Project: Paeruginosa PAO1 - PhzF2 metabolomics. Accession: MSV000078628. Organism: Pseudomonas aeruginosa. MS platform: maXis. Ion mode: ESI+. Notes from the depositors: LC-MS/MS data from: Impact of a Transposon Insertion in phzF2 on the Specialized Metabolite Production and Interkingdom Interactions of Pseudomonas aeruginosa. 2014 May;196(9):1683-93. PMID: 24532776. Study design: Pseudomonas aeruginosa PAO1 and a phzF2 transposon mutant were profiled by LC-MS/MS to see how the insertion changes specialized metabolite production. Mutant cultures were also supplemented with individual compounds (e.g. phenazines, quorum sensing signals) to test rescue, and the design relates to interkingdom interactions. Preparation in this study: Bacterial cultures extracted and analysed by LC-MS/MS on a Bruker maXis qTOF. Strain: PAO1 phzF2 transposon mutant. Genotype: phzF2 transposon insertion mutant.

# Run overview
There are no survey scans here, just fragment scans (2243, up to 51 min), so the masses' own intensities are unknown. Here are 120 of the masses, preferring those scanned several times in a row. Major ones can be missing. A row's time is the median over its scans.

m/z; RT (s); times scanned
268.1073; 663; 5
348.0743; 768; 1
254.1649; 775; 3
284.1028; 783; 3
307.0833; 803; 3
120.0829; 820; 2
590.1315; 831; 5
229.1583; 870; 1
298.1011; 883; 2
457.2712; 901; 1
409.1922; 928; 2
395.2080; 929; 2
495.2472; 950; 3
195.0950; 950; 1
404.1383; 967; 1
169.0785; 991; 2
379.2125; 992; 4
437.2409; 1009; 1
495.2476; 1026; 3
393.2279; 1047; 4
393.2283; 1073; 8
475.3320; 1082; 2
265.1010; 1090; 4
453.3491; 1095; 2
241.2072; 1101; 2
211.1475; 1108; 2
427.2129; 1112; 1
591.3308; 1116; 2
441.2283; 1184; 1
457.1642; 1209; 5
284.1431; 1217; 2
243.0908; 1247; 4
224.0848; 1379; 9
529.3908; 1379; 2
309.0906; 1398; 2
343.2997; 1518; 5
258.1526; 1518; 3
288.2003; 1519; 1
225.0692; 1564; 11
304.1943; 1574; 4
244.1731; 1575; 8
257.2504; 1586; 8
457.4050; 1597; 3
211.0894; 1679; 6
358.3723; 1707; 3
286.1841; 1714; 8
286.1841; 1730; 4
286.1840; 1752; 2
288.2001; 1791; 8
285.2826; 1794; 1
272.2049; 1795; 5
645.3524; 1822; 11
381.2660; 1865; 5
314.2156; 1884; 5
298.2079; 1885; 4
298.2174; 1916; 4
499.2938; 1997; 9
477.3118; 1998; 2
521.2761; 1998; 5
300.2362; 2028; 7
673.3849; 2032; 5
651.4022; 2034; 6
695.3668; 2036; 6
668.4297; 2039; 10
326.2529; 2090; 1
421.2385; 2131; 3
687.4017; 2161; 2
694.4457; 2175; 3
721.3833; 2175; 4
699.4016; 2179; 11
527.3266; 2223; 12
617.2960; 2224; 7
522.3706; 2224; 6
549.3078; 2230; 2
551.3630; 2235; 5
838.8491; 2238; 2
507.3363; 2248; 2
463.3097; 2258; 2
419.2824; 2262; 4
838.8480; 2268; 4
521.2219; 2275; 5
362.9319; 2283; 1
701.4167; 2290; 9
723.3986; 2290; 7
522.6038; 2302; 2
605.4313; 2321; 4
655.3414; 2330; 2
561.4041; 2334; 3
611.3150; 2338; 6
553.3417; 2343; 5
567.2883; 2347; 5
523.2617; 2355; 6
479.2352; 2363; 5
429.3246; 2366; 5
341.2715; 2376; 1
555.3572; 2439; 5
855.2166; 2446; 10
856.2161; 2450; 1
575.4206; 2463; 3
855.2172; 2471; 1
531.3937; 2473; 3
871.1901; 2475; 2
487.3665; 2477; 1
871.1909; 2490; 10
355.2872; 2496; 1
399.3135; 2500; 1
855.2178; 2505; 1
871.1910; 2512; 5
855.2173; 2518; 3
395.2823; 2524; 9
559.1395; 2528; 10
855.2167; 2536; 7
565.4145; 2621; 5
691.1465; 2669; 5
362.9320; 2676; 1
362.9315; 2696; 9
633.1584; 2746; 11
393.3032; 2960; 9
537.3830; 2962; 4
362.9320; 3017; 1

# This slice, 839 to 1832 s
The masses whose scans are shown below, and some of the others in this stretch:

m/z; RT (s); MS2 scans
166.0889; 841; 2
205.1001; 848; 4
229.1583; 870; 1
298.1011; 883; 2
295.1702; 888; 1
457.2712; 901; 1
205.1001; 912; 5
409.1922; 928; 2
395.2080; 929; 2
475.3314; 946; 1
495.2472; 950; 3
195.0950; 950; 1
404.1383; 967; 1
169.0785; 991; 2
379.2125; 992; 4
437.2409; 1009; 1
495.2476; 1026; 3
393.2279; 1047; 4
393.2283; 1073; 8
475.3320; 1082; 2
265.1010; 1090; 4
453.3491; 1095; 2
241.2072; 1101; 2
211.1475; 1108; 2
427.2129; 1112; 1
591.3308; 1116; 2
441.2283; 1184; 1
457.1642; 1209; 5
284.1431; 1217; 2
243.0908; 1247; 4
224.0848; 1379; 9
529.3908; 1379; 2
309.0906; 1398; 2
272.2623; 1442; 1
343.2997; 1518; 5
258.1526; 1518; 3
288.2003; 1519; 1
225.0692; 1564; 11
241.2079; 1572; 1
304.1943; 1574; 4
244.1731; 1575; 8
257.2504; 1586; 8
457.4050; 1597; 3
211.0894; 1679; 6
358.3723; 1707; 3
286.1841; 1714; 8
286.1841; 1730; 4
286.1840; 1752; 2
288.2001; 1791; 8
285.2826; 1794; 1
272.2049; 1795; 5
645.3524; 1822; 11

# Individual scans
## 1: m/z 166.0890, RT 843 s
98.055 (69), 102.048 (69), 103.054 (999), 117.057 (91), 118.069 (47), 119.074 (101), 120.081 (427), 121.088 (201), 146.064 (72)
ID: Tentative composition C9H12NO2+. A better scan would help confirm this. Estimated probability 0.67.
Assigned peaks: 120.081: C8H10N+ loss of CH2O2; 103.054: C8H7+ loss of CH5NO2
Candidates for C9H11NO2 [M+H]+, with the chance of each: Phenylalanine, NC(Cc1ccccc1)C(=O)O (43%); something else (57%)

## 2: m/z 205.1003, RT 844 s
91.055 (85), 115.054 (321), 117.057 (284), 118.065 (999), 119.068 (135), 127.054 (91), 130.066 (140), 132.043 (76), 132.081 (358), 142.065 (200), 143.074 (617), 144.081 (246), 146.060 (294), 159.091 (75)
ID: Tentatively Tryptophan, NC(Cc1c[nH]c2ccccc12)C(=O)O (C11H12N2O2, [M+H]+). Estimated probability 0.51.
Assigned peaks: 159.091: C10H11N2+ loss of CH2O2; 146.060: C9H8NO+ loss of C2H5NO; 144.081: C10H10N+ loss of CH3NO2; 142.065: C10H8N+ loss of CH5NO2; 132.081: C9H10N+ loss of C2H3NO2; 130.066: C9H8N+ loss of C2H5NO2; 127.054: C10H7+ loss of CH6N2O2; 118.065: C8H8N+ loss of C3H5NO2; 115.054: C9H7+ loss of C2H6N2O2; 91.055: C7H7+ loss of C4H6N2O2
Candidates for C11H12N2O2 [M+H]+, with the chance of each: Tryptophan, NC(Cc1c[nH]c2ccccc12)C(=O)O (51%); something else (49%)

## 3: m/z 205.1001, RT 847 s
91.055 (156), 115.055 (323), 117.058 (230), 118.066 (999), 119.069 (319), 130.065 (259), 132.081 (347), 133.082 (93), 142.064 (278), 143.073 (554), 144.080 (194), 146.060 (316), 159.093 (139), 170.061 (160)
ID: Likely Tryptophan, NC(Cc1c[nH]c2ccccc12)C(=O)O (C11H12N2O2, [M+H]+). Estimated probability 0.70. Likely class: Indoles and derivatives.
Assigned peaks: 170.061: C11H8NO+ loss of H2O + NH3; 159.093: C10H11N2+ tryptophan immonium; 146.060: C9H8NO+ loss of C2H5NO; 144.080: C10H10N+ loss of CH3NO2; 142.064: C10H8N+ loss of CH5NO2; 132.081: C9H10N+ loss of C2H3NO2; 130.065: C9H8N+ indolylmethyl (quinolinium); 118.066: C8H8N+ loss of C3H5NO2; 115.055: C9H7+ loss of C2H6N2O2; 91.055: C7H7+ loss of C4H6N2O2
Candidates for C11H12N2O2 [M+H]+, with the chance of each: Tryptophan, NC(Cc1c[nH]c2ccccc12)C(=O)O (70%); something else (30%)

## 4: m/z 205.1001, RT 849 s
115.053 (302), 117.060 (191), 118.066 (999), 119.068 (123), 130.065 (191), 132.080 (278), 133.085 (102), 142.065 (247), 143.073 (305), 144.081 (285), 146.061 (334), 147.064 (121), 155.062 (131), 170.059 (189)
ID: Likely formula C11H12N2O2 ([M+H]+, ion C11H13N2O2+). Estimated probability 0.84. Likely class: Indoles and derivatives.
Assigned peaks: 170.059: C11H8NO+ loss of H2O + NH3; 155.062: C10H7N2+; 146.061: C9H8NO+ loss of C2H5NO; 144.081: C10H10N+ loss of CH3NO2; 142.065: C10H8N+ loss of CH5NO2; 132.080: C9H10N+ loss of C2H3NO2; 130.065: C9H8N+ loss of C2H5NO2; 118.066: C8H8N+ loss of C3H5NO2; 115.053: C9H7+ loss of C2H6N2O2
Candidates for C11H12N2O2 [M+H]+, with the chance of each: Tryptophan, NC(Cc1c[nH]c2ccccc12)C(=O)O (15%); something else (85%)

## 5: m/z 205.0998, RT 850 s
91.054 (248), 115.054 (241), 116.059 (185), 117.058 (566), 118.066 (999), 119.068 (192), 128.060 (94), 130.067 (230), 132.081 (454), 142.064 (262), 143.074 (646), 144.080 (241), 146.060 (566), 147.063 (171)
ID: Likely formula C11H12N2O2 ([M+H]+, ion C11H13N2O2+). Estimated probability 0.84. Likely class: Indoles and derivatives.
Assigned peaks: 146.060: C9H8NO+ loss of C2H5NO; 142.064: C10H8N+ loss of CH5NO2; 132.081: C9H10N+ loss of C2H3NO2; 130.067: C9H8N+ loss of C2H5NO2; 118.066: C8H8N+ loss of C3H5NO2; 115.054: C9H7+ loss of C2H6N2O2; 91.054: C7H7+ loss of C4H6N2O2
Candidates for C11H12N2O2 [M+H]+, with the chance of each: Tryptophan, NC(Cc1c[nH]c2ccccc12)C(=O)O (15%); something else (85%)

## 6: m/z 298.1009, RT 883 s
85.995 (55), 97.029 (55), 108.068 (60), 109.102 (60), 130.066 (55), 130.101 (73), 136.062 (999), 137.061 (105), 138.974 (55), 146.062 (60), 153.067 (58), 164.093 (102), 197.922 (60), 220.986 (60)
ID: Likely formula C11H15N5O3S ([M+H]+, ion C11H16N5O3S+). Estimated probability 0.84.
Assigned peaks: 164.093: C7H10N5+ loss of C4H6O3S; 153.067: C7H9N2O2+ loss of C4H7N3OS; 146.062: C9H8NO+ loss of C2H8N4O2S; 137.061: C8H9O2+ loss of C3H7N5OS; 136.062: C5H6N5+ loss of C6H10O3S; 130.066: C9H8N+ loss of C2H8N4O3S; 109.102: C8H13+ loss of C3H3N5O3S; 97.029: C5H5O2+
Candidates for C11H15N5O3S [M+H]+, with the chance of each: 5'-methylthioadenosine, CSCC1OC(n2cnc3c(N)ncnc32)C(O)C1O (7%); CSC1C(O)C(CO)OC1n1cnc2c(N)ncnc21 (3%); something else (90%)

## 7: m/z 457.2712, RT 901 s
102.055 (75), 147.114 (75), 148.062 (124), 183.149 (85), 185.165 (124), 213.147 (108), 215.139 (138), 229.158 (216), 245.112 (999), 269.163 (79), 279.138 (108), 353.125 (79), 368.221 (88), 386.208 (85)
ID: Candidate ion formulas, none certain: C26H37N2O5+, score 0.11. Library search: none.

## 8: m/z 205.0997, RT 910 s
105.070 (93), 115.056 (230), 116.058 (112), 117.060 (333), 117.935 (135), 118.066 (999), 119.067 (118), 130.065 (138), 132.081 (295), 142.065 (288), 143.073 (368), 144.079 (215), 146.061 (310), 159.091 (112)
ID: Likely formula C11H12N2O2 ([M+H]+, ion C11H13N2O2+). Estimated probability 0.83. Likely class: Indoles and derivatives.
Assigned peaks: 159.091: C10H11N2+ loss of CH2O2; 146.061: C9H8NO+ loss of C2H5NO; 144.079: C10H10N+ loss of CH3NO2; 142.065: C10H8N+ loss of CH5NO2; 132.081: C9H10N+ loss of C2H3NO2; 130.065: C9H8N+ loss of C2H5NO2; 118.066: C8H8N+ loss of C3H5NO2; 105.070: C8H9+ loss of C3H4N2O2
Candidates for C11H12N2O2 [M+H]+, with the chance of each: Tryptophan, NC(Cc1c[nH]c2ccccc12)C(=O)O (15%); something else (85%)

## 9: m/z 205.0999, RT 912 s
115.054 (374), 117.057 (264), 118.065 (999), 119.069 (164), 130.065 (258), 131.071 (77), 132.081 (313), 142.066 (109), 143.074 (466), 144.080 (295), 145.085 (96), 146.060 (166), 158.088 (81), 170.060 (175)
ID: Tentatively Tryptophan, NC(Cc1c[nH]c2ccccc12)C(=O)O (C11H12N2O2, [M+H]+). Estimated probability 0.50.
Assigned peaks: 170.060: C11H8NO+ loss of H2O + NH3; 146.060: C9H8NO+ loss of C2H5NO; 144.080: C10H10N+ loss of CH3NO2; 142.066: C10H8N+ loss of CH5NO2; 132.081: C9H10N+ loss of C2H3NO2; 130.065: C9H8N+ loss of C2H5NO2; 118.065: C8H8N+ loss of C3H5NO2; 115.054: C9H7+ loss of C2H6N2O2
Candidates for C11H12N2O2 [M+H]+, with the chance of each: Tryptophan, NC(Cc1c[nH]c2ccccc12)C(=O)O (50%); something else (50%)

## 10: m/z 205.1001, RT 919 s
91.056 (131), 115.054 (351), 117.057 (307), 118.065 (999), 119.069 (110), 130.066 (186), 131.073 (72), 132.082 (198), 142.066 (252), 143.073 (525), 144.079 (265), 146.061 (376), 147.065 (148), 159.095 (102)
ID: Likely formula C11H12N2O2 ([M+H]+, ion C11H13N2O2+). Estimated probability 0.85. Likely class: Indoles and derivatives.
Assigned peaks: 146.061: C9H8NO+ loss of C2H5NO; 144.079: C10H10N+ loss of CH3NO2; 142.066: C10H8N+ loss of CH5NO2; 132.082: C9H10N+ loss of C2H3NO2; 130.066: C9H8N+ loss of C2H5NO2; 118.065: C8H8N+ loss of C3H5NO2; 115.054: C9H7+ loss of C2H6N2O2; 91.056: C7H7+ loss of C4H6N2O2
Candidates for C11H12N2O2 [M+H]+, with the chance of each: Tryptophan, NC(Cc1c[nH]c2ccccc12)C(=O)O (16%); something else (84%)

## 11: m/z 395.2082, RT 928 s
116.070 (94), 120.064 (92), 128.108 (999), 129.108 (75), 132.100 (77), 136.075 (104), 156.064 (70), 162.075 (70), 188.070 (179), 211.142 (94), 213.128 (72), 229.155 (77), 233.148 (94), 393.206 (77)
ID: No formula scored well. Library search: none.

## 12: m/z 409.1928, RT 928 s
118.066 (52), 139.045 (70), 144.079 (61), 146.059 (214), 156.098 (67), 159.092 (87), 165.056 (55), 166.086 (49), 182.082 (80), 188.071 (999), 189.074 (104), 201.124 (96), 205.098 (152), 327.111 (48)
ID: No formula scored well. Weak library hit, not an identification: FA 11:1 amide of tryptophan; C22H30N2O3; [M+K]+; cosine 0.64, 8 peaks.

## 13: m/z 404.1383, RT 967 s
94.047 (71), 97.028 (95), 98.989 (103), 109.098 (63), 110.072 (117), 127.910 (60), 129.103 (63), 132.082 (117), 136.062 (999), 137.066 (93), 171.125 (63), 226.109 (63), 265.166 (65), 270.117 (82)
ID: No formula scored well. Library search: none.

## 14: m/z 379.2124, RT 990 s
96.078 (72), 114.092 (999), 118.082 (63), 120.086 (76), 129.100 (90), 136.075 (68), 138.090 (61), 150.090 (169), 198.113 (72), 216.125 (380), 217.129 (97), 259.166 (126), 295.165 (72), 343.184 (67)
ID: Tentative composition C16H31N2O8+. A better scan would help confirm this. Estimated probability 0.53.
Assigned peaks: 343.184: C16H27N2O6+ loss of 2 H2O; 295.165: C15H23N2O4+; 259.166: C12H23N2O4+ loss of C4H8O4; 198.113: C10H16NO3+ loss of C6H15NO5; 150.090: C9H12NO+; 138.090: C8H12NO+; 136.075: C8H10NO+; 114.092: C6H12NO+

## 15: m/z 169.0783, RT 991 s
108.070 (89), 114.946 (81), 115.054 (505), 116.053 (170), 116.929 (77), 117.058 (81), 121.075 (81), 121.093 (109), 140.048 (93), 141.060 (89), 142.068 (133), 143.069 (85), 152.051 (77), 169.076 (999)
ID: Tentatively Norharman, c1ccc2c(c1)[nH]c1cnccc12 or a related isomer (C11H8N2, [M+H]+).

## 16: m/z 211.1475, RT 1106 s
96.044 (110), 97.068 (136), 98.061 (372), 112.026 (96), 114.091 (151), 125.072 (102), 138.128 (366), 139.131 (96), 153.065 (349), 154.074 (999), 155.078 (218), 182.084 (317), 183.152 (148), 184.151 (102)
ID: Tentative composition C11H19N2O2+. Estimated probability 0.53.
Assigned peaks: 153.065: C7H9N2O2+ loss of C4H10; 138.128: C9H16N+ loss of C2H3NO2; 125.072: C6H9N2O+ loss of C5H10O; 114.091: C6H12NO+ loss of C5H7NO; 98.061: C5H8NO+ loss of C6H11NO; 96.044: C5H6NO+ loss of C6H13NO
Candidates for C11H18N2O2 [M+H]+, with the chance of each: Cyclo(proline-leucine), CC(C)CC1NC(=O)C2CCCN2C1=O (24%); something else (76%)

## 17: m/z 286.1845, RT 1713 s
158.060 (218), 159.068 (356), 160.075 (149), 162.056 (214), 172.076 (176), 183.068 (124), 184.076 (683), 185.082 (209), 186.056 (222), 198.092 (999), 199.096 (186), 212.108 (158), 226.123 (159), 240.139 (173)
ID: Candidate ion formulas, none certain: C18H24NO2+, score 0.65. The first would be C18H23NO2 as [M+H]+. Under C18H24NO2+: peaks explained: 240.139 C16H18NO+, 226.123 C15H16NO+, 212.108 C14H14NO+, 198.092 C13H12NO+, 186.056 C11H8NO2+, 184.076 C12H10NO+, 172.076 C11H10NO+, 162.056 C9H8NO2+, 160.075 C10H10NO+, 158.060 C10H8NO+. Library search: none.

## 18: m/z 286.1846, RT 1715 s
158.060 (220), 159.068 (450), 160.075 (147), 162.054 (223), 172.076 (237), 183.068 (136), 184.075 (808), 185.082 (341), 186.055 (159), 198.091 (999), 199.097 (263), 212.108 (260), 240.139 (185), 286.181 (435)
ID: Candidate ion formulas, none certain: C18H24NO2+, score 0.34. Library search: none.

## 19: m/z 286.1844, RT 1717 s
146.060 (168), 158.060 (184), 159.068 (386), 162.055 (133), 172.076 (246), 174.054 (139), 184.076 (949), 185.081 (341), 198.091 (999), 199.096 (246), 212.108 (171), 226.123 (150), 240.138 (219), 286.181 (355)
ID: Candidate ion formulas, none certain: C18H24NO2+, score 0.25. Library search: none.

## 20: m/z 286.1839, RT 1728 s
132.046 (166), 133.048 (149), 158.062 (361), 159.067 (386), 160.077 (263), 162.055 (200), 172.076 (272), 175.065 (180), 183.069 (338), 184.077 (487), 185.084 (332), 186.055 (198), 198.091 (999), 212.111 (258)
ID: Candidate ion formulas, none certain: C18H24NO2+, score 0.47. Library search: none.

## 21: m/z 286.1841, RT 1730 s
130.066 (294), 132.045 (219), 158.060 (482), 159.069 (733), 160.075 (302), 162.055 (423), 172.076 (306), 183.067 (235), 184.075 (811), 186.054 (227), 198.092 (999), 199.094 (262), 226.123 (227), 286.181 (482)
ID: Candidate ion formulas, none certain: C18H24NO2+, score 0.33. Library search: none.

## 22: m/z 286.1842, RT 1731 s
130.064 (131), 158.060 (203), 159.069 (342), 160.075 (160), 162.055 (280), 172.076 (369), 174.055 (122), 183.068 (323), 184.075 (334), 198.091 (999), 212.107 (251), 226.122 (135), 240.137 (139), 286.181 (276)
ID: Candidate ion formulas, none certain: C18H24NO2+, score 0.36. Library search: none.

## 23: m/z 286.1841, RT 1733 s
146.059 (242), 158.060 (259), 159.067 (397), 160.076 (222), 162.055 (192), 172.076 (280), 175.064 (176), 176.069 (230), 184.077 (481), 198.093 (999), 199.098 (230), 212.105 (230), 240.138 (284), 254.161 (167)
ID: Candidate ion formulas, none certain: C18H24NO2+, score 0.36. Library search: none.

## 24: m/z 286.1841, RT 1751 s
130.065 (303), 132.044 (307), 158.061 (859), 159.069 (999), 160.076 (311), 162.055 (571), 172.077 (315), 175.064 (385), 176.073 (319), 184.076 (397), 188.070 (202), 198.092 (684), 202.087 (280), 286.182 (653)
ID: Candidate ion formulas, none certain: C18H24NO2+, score 0.39. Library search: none.

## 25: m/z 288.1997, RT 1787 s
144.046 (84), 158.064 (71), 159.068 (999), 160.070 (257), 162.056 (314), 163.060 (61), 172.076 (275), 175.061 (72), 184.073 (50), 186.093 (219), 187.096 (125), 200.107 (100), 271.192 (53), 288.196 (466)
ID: Composition C18H26NO2+; not identified further. Estimated probability 0.92. Likely class: Quinolines and derivatives. A better scan would help confirm this.
Assigned peaks: 288.196: C18H26NO2+ precursor; 200.107: C13H14NO+ loss of C5H12O; 186.093: C12H12NO+ loss of C6H14O; 172.076: C11H10NO+ loss of C7H16O; 162.056: C9H8NO2+ loss of C9H18

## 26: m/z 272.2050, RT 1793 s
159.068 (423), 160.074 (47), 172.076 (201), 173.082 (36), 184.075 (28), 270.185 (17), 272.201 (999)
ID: Tentatively 2-Nonylquinolin-4(1h)-One, CCCCCCCCCc1cc(=O)c2ccccc2[nH]1 (C18H25NO, [M+H]+). Estimated probability 0.64. Likely class: Quinolines and derivatives.
Assigned peaks: 272.201: C18H26NO+ precursor; 172.076: C11H10NO+ loss of C7H16
Candidates for C18H25NO [M+H]+, with the chance of each: 2-Nonylquinolin-4(1h)-One, CCCCCCCCCc1cc(=O)c2ccccc2[nH]1 (64%); 3-methyl-2-octyl-1H-quinolin-4-one, CCCCCCCCc1[nH]c2ccccc2c(=O)c1C (4%); something else (32%)

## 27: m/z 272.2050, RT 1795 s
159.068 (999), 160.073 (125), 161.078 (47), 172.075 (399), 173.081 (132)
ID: Tentatively 2-Nonylquinolin-4(1h)-One, CCCCCCCCCc1cc(=O)c2ccccc2[nH]1 (C18H25NO, [M+H]+). Estimated probability 0.63. Likely class: Quinolines and derivatives.
Assigned peaks: 172.075: C11H10NO+ loss of C7H16
Candidates for C18H25NO [M+H]+, with the chance of each: 2-Nonylquinolin-4(1h)-One, CCCCCCCCCc1cc(=O)c2ccccc2[nH]1 (63%); 3-methyl-2-octyl-1H-quinolin-4-one, CCCCCCCCc1[nH]c2ccccc2c(=O)c1C (4%); something else (33%)

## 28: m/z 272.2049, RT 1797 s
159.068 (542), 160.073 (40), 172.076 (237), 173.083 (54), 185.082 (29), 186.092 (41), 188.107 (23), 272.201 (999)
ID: Tentatively 2-Nonylquinolin-4(1h)-One, CCCCCCCCCc1cc(=O)c2ccccc2[nH]1 (C18H25NO, [M+H]+). Estimated probability 0.62. Likely class: Quinolines and derivatives.
Assigned peaks: 272.201: C18H26NO+ precursor; 188.107: C12H14NO+ loss of C6H12; 186.092: C12H12NO+ loss of C6H14; 172.076: C11H10NO+ loss of C7H16
Candidates for C18H25NO [M+H]+, with the chance of each: 2-Nonylquinolin-4(1h)-One, CCCCCCCCCc1cc(=O)c2ccccc2[nH]1 (62%); 3-methyl-2-octyl-1H-quinolin-4-one, CCCCCCCCc1[nH]c2ccccc2c(=O)c1C (4%); something else (34%)

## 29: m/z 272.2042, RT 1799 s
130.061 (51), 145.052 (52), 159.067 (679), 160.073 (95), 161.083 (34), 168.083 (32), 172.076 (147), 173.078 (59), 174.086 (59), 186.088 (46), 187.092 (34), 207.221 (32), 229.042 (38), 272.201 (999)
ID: Tentatively 2-Nonylquinolin-4(1h)-One, CCCCCCCCCc1cc(=O)c2ccccc2[nH]1 (C18H25NO, [M+H]+). Estimated probability 0.65. Likely class: Quinolines and derivatives. A better scan would help confirm this.
Assigned peaks: 272.201: C18H26NO+ precursor; 172.076: C11H10NO+ loss of C7H16
Candidates for C18H25NO [M+H]+, with the chance of each: 2-Nonylquinolin-4(1h)-One, CCCCCCCCCc1cc(=O)c2ccccc2[nH]1 (65%); something else (35%)

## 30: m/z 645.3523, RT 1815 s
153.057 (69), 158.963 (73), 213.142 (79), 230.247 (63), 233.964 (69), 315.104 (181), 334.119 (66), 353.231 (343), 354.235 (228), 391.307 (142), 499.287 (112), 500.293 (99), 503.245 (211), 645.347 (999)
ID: Likely formula C30H54O13 ([M+Na]+, ion C30H54NaO13+). A better scan would help confirm this. Estimated probability 0.74.
Assigned peaks: 645.347: C30H54NaO13+ precursor; 499.287: C24H44NaO9+ loss of C6H10O4; 391.307: C21H43O6+
Candidates for C30H54O13 [M+Na]+, with the chance of each: CCCCCCCC(CC(=O)O)OC(=O)CC(CCCCC)OC1OC(C)C(O)C(O)C1OC1OC(C)C(O)C(O)C1O (28%); CCCCCCCC(CC(=O)OC(CCCCC)CC(=O)O)OC1OC(C)C(O)C(O)C1OC1OC(C)C(O)C(O)C1O (3%); something else (69%)

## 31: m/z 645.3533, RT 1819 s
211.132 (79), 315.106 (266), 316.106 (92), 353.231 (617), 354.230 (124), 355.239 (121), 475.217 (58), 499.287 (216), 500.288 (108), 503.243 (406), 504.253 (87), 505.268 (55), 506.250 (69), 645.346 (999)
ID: Likely formula C30H54O13 ([M+Na]+, ion C30H54NaO13+). Estimated probability 0.77.
Assigned peaks: 645.346: C30H54NaO13+ precursor; 505.268: C24H41O11+ loss of C6H13NaO2; 503.243: C22H40NaO11+ loss of C8H14O2; 499.287: C24H44NaO9+ loss of C6H10O4
Candidates for C30H54O13 [M+Na]+, with the chance of each: CCCCCCCC(CC(=O)O)OC(=O)CC(CCCCC)OC1OC(C)C(O)C(O)C1OC1OC(C)C(O)C(O)C1O (39%); CCCCCCCC(CC(=O)OC(CCCCC)CC(=O)O)OC1OC(C)C(O)C(O)C1OC1OC(C)C(O)C(O)C1O (5%); something else (56%)

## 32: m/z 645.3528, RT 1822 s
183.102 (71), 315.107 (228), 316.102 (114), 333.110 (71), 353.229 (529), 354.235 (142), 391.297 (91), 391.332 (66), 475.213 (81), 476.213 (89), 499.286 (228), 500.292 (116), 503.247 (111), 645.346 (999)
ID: Likely formula C30H54O13 ([M+Na]+, ion C30H54NaO13+). Estimated probability 0.75.
Assigned peaks: 645.346: C30H54NaO13+ precursor; 499.286: C24H44NaO9+ loss of C6H10O4; 391.297: C28H39O+; 183.102: C10H15O3+
Candidates for C30H54O13 [M+Na]+, with the chance of each: CCCCCCCC(CC(=O)O)OC(=O)CC(CCCCC)OC1OC(C)C(O)C(O)C1OC1OC(C)C(O)C(O)C1O (39%); CCCCCCCC(CC(=O)OC(CCCCC)CC(=O)O)OC1OC(C)C(O)C(O)C1OC1OC(C)C(O)C(O)C1O (5%); something else (56%)

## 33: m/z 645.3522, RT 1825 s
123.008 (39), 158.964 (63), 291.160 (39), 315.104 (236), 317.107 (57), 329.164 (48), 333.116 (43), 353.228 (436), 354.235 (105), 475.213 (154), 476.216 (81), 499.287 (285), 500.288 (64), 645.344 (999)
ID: Likely formula C30H54O13 ([M+Na]+, ion C30H54NaO13+). Estimated probability 0.78.
Assigned peaks: 645.344: C30H54NaO13+ precursor; 499.287: C24H44NaO9+ loss of C6H10O4; 475.213: C20H36NaO11+ loss of C10H18O2; 291.160: C17H23O4+
Candidates for C30H54O13 [M+Na]+, with the chance of each: CCCCCCCC(CC(=O)O)OC(=O)CC(CCCCC)OC1OC(C)C(O)C(O)C1OC1OC(C)C(O)C(O)C1O (39%); CCCCCCCC(CC(=O)OC(CCCCC)CC(=O)O)OC1OC(C)C(O)C(O)C1OC1OC(C)C(O)C(O)C1O (5%); something else (56%)

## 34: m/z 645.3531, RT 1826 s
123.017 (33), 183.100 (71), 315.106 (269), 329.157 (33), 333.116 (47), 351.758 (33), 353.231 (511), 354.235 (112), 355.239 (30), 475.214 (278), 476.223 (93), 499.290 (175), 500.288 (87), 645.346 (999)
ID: Likely formula C30H54O13 ([M+Na]+, ion C30H54NaO13+). Estimated probability 0.79.
Assigned peaks: 645.346: C30H54NaO13+ precursor; 183.100: C8H16NaO3+
Candidates for C30H54O13 [M+Na]+, with the chance of each: CCCCCCCC(CC(=O)O)OC(=O)CC(CCCCC)OC1OC(C)C(O)C(O)C1OC1OC(C)C(O)C(O)C1O (39%); CCCCCCCC(CC(=O)OC(CCCCC)CC(=O)O)OC1OC(C)C(O)C(O)C1OC1OC(C)C(O)C(O)C1O (5%); something else (56%)

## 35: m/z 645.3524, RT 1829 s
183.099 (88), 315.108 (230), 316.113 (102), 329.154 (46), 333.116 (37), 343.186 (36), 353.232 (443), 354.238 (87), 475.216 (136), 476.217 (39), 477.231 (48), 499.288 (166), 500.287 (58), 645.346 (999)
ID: Likely formula C30H54O13 ([M+Na]+, ion C30H54NaO13+). Estimated probability 0.78.
Assigned peaks: 645.346: C30H54NaO13+ precursor; 499.288: C24H44NaO9+ loss of C6H10O4; 183.099: C8H16NaO3+
Candidates for C30H54O13 [M+Na]+, with the chance of each: CCCCCCCC(CC(=O)O)OC(=O)CC(CCCCC)OC1OC(C)C(O)C(O)C1OC1OC(C)C(O)C(O)C1O (39%); CCCCCCCC(CC(=O)OC(CCCCC)CC(=O)O)OC1OC(C)C(O)C(O)C1OC1OC(C)C(O)C(O)C1O (5%); something else (56%)

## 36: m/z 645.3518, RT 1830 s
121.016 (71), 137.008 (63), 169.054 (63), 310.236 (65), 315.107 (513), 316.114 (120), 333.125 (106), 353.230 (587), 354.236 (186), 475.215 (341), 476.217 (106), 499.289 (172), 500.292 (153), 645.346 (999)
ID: Likely formula C30H54O13 ([M+Na]+, ion C30H54NaO13+). A better scan would help confirm this. Estimated probability 0.75.
Assigned peaks: 645.346: C30H54NaO13+ precursor; 499.289: C24H44NaO9+ loss of C6H10O4; 137.008: C3H5O6+
Candidates for C30H54O13 [M+Na]+, with the chance of each: CCCCCCCC(CC(=O)O)OC(=O)CC(CCCCC)OC1OC(C)C(O)C(O)C1OC1OC(C)C(O)C(O)C1O (28%); CCCCCCCC(CC(=O)OC(CCCCC)CC(=O)O)OC1OC(C)C(O)C(O)C1OC1OC(C)C(O)C(O)C1O (3%); something else (69%)

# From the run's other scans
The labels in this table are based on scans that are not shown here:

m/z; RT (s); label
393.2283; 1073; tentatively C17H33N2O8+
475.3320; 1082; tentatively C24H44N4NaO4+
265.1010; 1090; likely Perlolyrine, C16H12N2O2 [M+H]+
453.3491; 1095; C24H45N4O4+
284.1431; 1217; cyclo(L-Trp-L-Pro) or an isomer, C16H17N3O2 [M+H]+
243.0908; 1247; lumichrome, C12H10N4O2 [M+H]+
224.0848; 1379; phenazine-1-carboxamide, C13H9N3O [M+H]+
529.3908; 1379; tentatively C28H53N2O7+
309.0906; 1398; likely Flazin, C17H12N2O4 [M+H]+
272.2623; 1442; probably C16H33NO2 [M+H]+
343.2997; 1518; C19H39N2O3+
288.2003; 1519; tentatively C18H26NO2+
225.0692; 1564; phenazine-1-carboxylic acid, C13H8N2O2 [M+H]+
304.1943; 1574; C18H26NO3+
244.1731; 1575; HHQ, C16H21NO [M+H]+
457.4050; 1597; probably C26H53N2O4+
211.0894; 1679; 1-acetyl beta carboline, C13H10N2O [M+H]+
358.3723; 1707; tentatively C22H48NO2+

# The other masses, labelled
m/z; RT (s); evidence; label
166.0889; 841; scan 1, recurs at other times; tentatively C9H12NO2+ (perhaps background, or a peak's tail)
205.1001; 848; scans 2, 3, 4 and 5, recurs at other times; likely Tryptophan, C11H12N2O2 [M+H]+ (perhaps background, or a peak's tail)
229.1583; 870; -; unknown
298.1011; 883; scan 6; probably C11H15N5O3S [M+H]+
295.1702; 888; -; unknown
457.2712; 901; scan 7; unknown
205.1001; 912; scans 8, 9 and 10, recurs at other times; tentatively Tryptophan, C11H12N2O2 [M+H]+ (perhaps background, or a peak's tail)
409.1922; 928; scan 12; unknown
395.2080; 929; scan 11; unknown
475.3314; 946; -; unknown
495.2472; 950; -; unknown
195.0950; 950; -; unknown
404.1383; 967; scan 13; unknown
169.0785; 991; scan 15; tentatively Norharman or an isomer, C11H8N2 [M+H]+
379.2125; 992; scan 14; tentatively C16H31N2O8+
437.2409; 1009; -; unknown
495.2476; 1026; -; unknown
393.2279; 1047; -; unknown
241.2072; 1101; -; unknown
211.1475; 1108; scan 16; tentatively C11H19N2O2+
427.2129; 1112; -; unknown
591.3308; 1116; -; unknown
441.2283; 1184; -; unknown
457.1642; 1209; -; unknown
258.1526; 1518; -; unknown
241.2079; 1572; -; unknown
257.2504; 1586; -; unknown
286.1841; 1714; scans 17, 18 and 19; unknown
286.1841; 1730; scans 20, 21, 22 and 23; unknown
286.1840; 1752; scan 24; unknown
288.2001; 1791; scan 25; probably C18H26NO2+
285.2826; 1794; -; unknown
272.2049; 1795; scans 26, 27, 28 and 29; tentatively 2-Nonylquinolin-4(1h)-One, C18H25NO [M+H]+
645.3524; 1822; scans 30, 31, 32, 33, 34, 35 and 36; probably C30H54O13 [M+Na]+